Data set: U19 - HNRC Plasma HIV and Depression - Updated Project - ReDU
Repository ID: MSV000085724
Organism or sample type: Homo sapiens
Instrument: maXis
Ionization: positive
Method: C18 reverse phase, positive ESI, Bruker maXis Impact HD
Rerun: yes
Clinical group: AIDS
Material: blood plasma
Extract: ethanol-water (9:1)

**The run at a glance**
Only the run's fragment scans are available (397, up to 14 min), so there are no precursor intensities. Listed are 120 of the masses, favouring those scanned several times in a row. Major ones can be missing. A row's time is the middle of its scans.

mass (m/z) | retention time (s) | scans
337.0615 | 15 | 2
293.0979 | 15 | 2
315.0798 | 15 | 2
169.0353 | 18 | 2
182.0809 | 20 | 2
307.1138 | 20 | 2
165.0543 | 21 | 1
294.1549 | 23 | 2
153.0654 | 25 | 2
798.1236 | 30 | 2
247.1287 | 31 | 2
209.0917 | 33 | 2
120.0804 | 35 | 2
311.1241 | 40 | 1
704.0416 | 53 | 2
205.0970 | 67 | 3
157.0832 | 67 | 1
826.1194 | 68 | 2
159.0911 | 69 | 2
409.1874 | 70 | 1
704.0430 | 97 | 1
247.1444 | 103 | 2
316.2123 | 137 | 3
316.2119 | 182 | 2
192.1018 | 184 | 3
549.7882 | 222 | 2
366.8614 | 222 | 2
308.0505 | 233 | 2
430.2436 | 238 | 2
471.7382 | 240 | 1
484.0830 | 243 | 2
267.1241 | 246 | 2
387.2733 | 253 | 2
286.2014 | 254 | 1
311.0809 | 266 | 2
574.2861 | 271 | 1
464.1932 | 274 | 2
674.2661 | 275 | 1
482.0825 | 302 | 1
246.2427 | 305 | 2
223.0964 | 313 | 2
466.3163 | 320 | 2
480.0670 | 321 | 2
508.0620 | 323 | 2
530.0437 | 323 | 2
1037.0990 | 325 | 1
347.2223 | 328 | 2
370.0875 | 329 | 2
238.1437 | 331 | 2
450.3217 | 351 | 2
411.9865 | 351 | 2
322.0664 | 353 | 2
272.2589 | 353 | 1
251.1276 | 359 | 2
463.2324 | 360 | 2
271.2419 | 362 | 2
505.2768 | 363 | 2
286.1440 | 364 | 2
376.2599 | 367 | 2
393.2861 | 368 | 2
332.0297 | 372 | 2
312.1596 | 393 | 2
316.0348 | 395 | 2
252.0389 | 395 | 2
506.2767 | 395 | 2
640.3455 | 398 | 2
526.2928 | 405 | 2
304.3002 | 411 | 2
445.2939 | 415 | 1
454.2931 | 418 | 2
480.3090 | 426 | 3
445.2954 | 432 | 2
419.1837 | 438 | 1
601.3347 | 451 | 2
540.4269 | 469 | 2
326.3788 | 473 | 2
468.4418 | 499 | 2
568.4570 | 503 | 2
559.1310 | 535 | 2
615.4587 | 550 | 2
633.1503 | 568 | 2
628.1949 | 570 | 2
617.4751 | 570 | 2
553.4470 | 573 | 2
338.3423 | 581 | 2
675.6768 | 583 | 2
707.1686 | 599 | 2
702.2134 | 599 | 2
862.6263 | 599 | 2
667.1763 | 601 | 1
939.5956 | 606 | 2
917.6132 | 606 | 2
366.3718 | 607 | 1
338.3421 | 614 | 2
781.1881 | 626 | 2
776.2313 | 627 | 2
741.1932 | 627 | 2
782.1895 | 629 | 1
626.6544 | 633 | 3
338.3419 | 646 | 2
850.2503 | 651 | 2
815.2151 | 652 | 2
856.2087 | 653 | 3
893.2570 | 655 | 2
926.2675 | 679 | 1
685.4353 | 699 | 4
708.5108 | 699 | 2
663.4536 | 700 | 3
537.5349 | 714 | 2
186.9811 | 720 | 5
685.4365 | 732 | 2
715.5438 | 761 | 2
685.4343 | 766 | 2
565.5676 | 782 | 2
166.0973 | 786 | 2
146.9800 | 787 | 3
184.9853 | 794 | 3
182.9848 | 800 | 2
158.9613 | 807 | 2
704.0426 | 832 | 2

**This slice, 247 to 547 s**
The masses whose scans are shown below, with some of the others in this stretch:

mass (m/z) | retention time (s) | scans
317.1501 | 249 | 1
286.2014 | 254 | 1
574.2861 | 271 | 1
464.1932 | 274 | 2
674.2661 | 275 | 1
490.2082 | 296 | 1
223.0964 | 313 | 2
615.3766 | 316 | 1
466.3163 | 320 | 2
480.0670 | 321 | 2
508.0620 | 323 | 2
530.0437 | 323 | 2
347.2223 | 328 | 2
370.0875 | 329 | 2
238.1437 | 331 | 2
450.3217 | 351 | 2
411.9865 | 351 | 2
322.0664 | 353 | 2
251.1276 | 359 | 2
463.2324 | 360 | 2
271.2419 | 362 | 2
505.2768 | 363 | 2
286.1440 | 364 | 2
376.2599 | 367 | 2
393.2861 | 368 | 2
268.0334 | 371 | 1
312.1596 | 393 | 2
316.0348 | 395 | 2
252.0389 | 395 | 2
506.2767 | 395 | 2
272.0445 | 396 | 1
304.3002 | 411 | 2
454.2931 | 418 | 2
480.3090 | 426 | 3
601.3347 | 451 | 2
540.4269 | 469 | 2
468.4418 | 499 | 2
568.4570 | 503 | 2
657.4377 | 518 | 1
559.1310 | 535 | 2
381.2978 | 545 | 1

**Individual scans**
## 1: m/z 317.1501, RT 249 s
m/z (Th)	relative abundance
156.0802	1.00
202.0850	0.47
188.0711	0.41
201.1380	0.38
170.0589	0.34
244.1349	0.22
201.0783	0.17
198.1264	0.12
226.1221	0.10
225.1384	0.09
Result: Best ion formula, uncertain: C17H21N2O4+. (p = 0.54).
Annotated peaks: 156.0802 C11H10N+ (C6H11NO4 lost) | 170.0589 C11H8NO+ (C6H13NO3 lost) | 188.0711 C11H10NO2+ (C6H11NO2 lost) | 198.1264 C14H16N+ (C3H5NO4 lost) | 201.0783 C12H11NO2+• | 201.1380 C13H17N2+ (C4H4O4 lost) | 202.0850 C12H12NO2+ (C5H9NO2 lost) | 225.1384 C15H17N2+ (C2H4O4 lost) | 226.1221 C15H16NO+ (C2H5NO3 lost)

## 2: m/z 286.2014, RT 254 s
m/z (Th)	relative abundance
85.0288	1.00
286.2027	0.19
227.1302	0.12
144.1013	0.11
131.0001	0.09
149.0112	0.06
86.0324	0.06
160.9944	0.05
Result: Best ion formula, uncertain: C15H28NO4+. This spectrum alone may not be enough to confirm it. (p = 0.83).
Annotated peaks: 85.0288 C4H5O2+ | 144.1013 C7H14NO2+ (C8H14O2 lost) | 286.2027 C15H28NO4+ precursor

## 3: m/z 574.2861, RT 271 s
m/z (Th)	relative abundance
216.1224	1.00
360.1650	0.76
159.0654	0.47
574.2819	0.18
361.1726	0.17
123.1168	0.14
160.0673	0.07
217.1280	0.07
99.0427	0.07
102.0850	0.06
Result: Best ion formula, uncertain: C27H44NO12+. (p = 0.78).
Annotated peaks: 123.1168 C9H15+ | 159.0654 C7H11O4+ | 216.1224 C10H18NO4+ | 360.1650 C16H26NO8+ | 361.1726 C16H27NO8+• | 574.2819 C27H44NO12+ precursor

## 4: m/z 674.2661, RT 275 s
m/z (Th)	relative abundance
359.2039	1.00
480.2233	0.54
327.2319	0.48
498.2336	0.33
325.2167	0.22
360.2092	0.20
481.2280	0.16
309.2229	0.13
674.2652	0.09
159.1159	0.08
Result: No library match. No formula scored well. Losses from the precursor: C6H8O6 to 498.2336. Small ions: 159.1159 C12H15+.

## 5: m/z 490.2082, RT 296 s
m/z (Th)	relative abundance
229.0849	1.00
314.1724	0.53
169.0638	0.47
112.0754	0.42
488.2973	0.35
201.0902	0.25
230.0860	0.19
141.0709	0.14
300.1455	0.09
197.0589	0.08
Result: C25H32NO9+; most likely C25H31NO9 as [M+H]+. No structure assigned. (p = 0.86).
Ranked candidates for C25H31NO9 [M+H]+: COc1cc(C=CC=CC=CC(=O)N2CCCCC2)ccc1OC1OC(C(=O)O)C(O)C(O)C1O (in silico) (15%) | none of these (85%)
Annotated peaks: 112.0754 C6H10NO+ | 169.0638 C12H9O+ | 197.0589 C13H9O2+ | 201.0902 C13H13O2+ | 229.0849 C14H13O3+ | 314.1724 C16H26O6+•

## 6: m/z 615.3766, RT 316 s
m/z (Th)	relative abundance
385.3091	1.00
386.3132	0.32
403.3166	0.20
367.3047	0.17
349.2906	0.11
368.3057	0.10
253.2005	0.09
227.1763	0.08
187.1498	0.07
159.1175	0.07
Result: C32H55O11+; most likely C32H54O11 as [M+H]+. No structure assigned. (p = 0.87). Class: Steroids and steroid derivatives. A better scan would help confirm this.
Annotated peaks: 368.3057 C26H40O+• | 385.3091 C26H41O2+

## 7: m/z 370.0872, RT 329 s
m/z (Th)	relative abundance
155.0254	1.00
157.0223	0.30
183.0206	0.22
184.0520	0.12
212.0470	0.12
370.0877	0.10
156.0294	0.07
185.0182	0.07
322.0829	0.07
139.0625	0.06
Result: C17H21ClNO4S+; most likely C17H20ClNO4S as [M+H]+. No structure assigned. (p = 0.77). Class: Carboxylic acids and derivatives.
Ranked candidates for C17H20ClNO4S [M+H]+: COC(=O)C(c1ccccc1Cl)N1CCC(SC)C(=CC(=O)O)C1 (in silico) (17%) | none of these (83%)
Annotated peaks: 155.0254 C8H8ClO+ | 183.0206 C9H8ClO2+ (C8H13NO2S lost) | 184.0520 C9H11ClNO+ (C8H10O3S lost) | 185.0182 C9H10ClS+ (C8H11NO4 lost) | 212.0470 C10H11ClNO2+ (C7H10O2S lost) | 322.0829 C16H17ClNO4+ (CH4S lost) | 370.0877 C17H21ClNO4S+ precursor

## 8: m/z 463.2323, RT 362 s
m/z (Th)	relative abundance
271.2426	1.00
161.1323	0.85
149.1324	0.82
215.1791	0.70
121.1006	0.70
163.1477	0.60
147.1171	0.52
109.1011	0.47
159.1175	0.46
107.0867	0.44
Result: Best ion formula, uncertain: C25H35O8+. (p = 0.80).
Annotated peaks: 109.1011 C8H13+ | 121.1006 C9H13+ | 147.1171 C11H15+ | 149.1324 C11H17+ | 161.1323 C12H17+ | 163.1477 C12H19+ | 215.1791 C16H23+ | 271.2426 C20H31+ (C5H4O8 lost)

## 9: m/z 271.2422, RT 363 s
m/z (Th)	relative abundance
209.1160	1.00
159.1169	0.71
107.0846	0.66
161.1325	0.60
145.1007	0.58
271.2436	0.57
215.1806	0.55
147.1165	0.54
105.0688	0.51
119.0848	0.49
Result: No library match. No formula scored well. Small ions: 161.1325 C12H17+, 159.1169 C12H15+, 147.1165 C11H15+, 145.1007 C11H13+, 119.0848 C9H11+, 107.0846 C8H11+, 105.0688 C8H9+.

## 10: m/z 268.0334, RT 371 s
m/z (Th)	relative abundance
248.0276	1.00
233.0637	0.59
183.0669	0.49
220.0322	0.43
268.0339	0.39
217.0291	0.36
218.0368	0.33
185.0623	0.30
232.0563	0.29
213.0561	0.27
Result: Best ion formula, uncertain: C13H9ClF2NO+. (p = 0.90).
Annotated peaks: 183.0669 C12H9NO+• | 185.0623 C12H8FN+• | 217.0291 C12H8ClNO+• | 218.0368 C12H9ClNO+ (CF2 lost) | 232.0563 C13H8F2NO+ (HCl lost) | 233.0637 C13H9F2NO+• | 248.0276 C13H8ClFNO+ (HF lost) | 268.0339 C13H9ClF2NO+ precursor

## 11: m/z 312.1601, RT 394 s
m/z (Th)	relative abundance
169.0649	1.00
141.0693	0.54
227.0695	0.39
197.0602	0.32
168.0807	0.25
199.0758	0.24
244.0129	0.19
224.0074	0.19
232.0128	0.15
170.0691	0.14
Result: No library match. No formula scored well. Small ions: 141.0693 C11H9+.

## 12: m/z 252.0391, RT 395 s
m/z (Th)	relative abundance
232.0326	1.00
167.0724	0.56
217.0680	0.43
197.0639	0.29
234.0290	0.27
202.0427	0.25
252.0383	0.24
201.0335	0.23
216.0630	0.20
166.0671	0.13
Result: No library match. No formula scored well. Losses from the precursor: H2O to 234.0290, HF to 232.0326, HCl to 216.0630.

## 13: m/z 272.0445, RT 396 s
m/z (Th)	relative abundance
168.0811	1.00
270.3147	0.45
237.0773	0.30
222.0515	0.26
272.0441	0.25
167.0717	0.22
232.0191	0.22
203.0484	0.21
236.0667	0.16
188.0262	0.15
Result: Best ion formula, uncertain: C13H10ClF3N+.

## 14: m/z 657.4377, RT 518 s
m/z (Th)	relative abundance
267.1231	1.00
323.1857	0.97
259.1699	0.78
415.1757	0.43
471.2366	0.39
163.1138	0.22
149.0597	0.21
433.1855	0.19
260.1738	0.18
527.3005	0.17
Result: Tentatively CC(C)(C)c1cc(CCC(=O)OCC(CO)(CO)COC(=O)CCc2cc(C(C)(C)C)c(O)c(C(C)(C)C)c2)cc(C(C)(C)C)c1O (C39H60O8, [M+H]+). (p = 0.62). Class: Benzene and substituted derivatives.
Ranked candidates for C39H60O8 [M+H]+: CC(C)(C)c1cc(CCC(=O)OCC(CO)(CO)COC(=O)CCc2cc(C(C)(C)C)c(O)c(C(C)(C)C)c2)cc(C(C)(C)C)c1O (62%) | CC(C)(C)c1cc(CCC(=O)OCC(C)(COC(=O)CCc2cc(C(C)(C)C)c(O)c(C(C)(C)C)c2)C(O)O)cc(C(C)(C)C)c1O (7%) | none of these (31%)
Annotated peaks: 149.0597 C9H9O2+ | 267.1231 C14H19O5+ | 323.1857 C18H27O5+ | 415.1757 C23H27O7+ | 433.1855 C23H29O8+ | 471.2366 C27H35O7+ (C12H26O lost) | 527.3005 C31H43O7+ (C8H18O lost)

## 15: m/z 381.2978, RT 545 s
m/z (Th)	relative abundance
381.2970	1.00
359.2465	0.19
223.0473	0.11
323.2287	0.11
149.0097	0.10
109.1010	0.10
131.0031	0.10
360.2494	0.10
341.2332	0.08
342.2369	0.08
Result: The ion is C21H42NaO4+. Another ion of the same compound would help confirm this.

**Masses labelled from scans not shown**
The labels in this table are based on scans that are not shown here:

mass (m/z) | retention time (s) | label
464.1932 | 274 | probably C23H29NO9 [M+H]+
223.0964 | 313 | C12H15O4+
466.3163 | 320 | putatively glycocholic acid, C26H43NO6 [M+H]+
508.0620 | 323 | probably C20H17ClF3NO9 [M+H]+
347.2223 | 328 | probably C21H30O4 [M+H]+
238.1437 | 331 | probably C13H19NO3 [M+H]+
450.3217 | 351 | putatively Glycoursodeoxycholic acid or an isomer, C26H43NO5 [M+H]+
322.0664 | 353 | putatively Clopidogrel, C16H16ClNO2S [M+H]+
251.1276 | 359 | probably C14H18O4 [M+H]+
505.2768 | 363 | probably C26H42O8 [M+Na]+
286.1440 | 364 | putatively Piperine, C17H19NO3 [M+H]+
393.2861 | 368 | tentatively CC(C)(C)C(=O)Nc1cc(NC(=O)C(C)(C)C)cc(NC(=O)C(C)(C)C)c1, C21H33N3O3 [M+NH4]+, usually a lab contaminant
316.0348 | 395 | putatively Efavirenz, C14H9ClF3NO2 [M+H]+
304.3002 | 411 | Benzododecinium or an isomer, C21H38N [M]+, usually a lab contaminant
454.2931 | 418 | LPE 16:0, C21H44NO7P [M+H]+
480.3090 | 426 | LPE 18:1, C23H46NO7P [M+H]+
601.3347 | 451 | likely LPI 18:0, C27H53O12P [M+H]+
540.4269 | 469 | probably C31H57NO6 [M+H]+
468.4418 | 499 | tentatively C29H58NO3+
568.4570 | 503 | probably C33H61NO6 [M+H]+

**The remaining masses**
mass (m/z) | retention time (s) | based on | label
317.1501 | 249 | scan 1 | tentatively C17H21N2O4+
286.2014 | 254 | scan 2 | tentatively C15H28NO4+
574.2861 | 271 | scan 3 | tentatively C27H44NO12+
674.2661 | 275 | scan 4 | unknown
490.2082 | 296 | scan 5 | probably C25H31NO9 [M+H]+
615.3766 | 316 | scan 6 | probably C32H54O11 [M+H]+
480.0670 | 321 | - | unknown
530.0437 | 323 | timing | probably [M+Na]+ of the molecule that gives 508.0620 (C20H17ClF3NO9)
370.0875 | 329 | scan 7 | probably C17H20ClNO4S [M+H]+
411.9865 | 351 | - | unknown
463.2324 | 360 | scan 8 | tentatively C25H35O8+
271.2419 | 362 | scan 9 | unknown
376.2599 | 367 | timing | probably [M+H]+ of the molecule that gives 393.2861 (C21H33N3O3), usually a lab contaminant
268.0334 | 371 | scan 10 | tentatively C13H9ClF2NO+
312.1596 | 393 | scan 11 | unknown
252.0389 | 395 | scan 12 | unknown
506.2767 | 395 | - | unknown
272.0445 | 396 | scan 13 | tentatively C13H10ClF3N+
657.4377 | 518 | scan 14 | tentatively CC(C)(C)c1cc(CCC(=O)OCC(CO)(CO)COC(=O)CCc2cc(C(C)(C)C)c(O)c(C(C)(C)C)c2)cc(C(C)(C)C)c1O, C39H60O8 [M+H]+, usually a lab contaminant
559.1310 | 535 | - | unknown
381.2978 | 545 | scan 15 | probably C21H42NaO4+

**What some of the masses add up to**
- At 323 s, 2 masses probably come from one molecule, C20H17ClF3NO9: 508.0620 [M+H]+ and 530.0437 [M+Na]+.
- At 368 s, 2 masses probably come from one molecule, tentatively CC(C)(C)C(=O)Nc1cc(NC(=O)C(C)(C)C)cc(NC(=O)C(C)(C)C)c1 (C21H33N3O3), usually a lab contaminant: 393.2861 [M+NH4]+ and 376.2599 [M+H]+.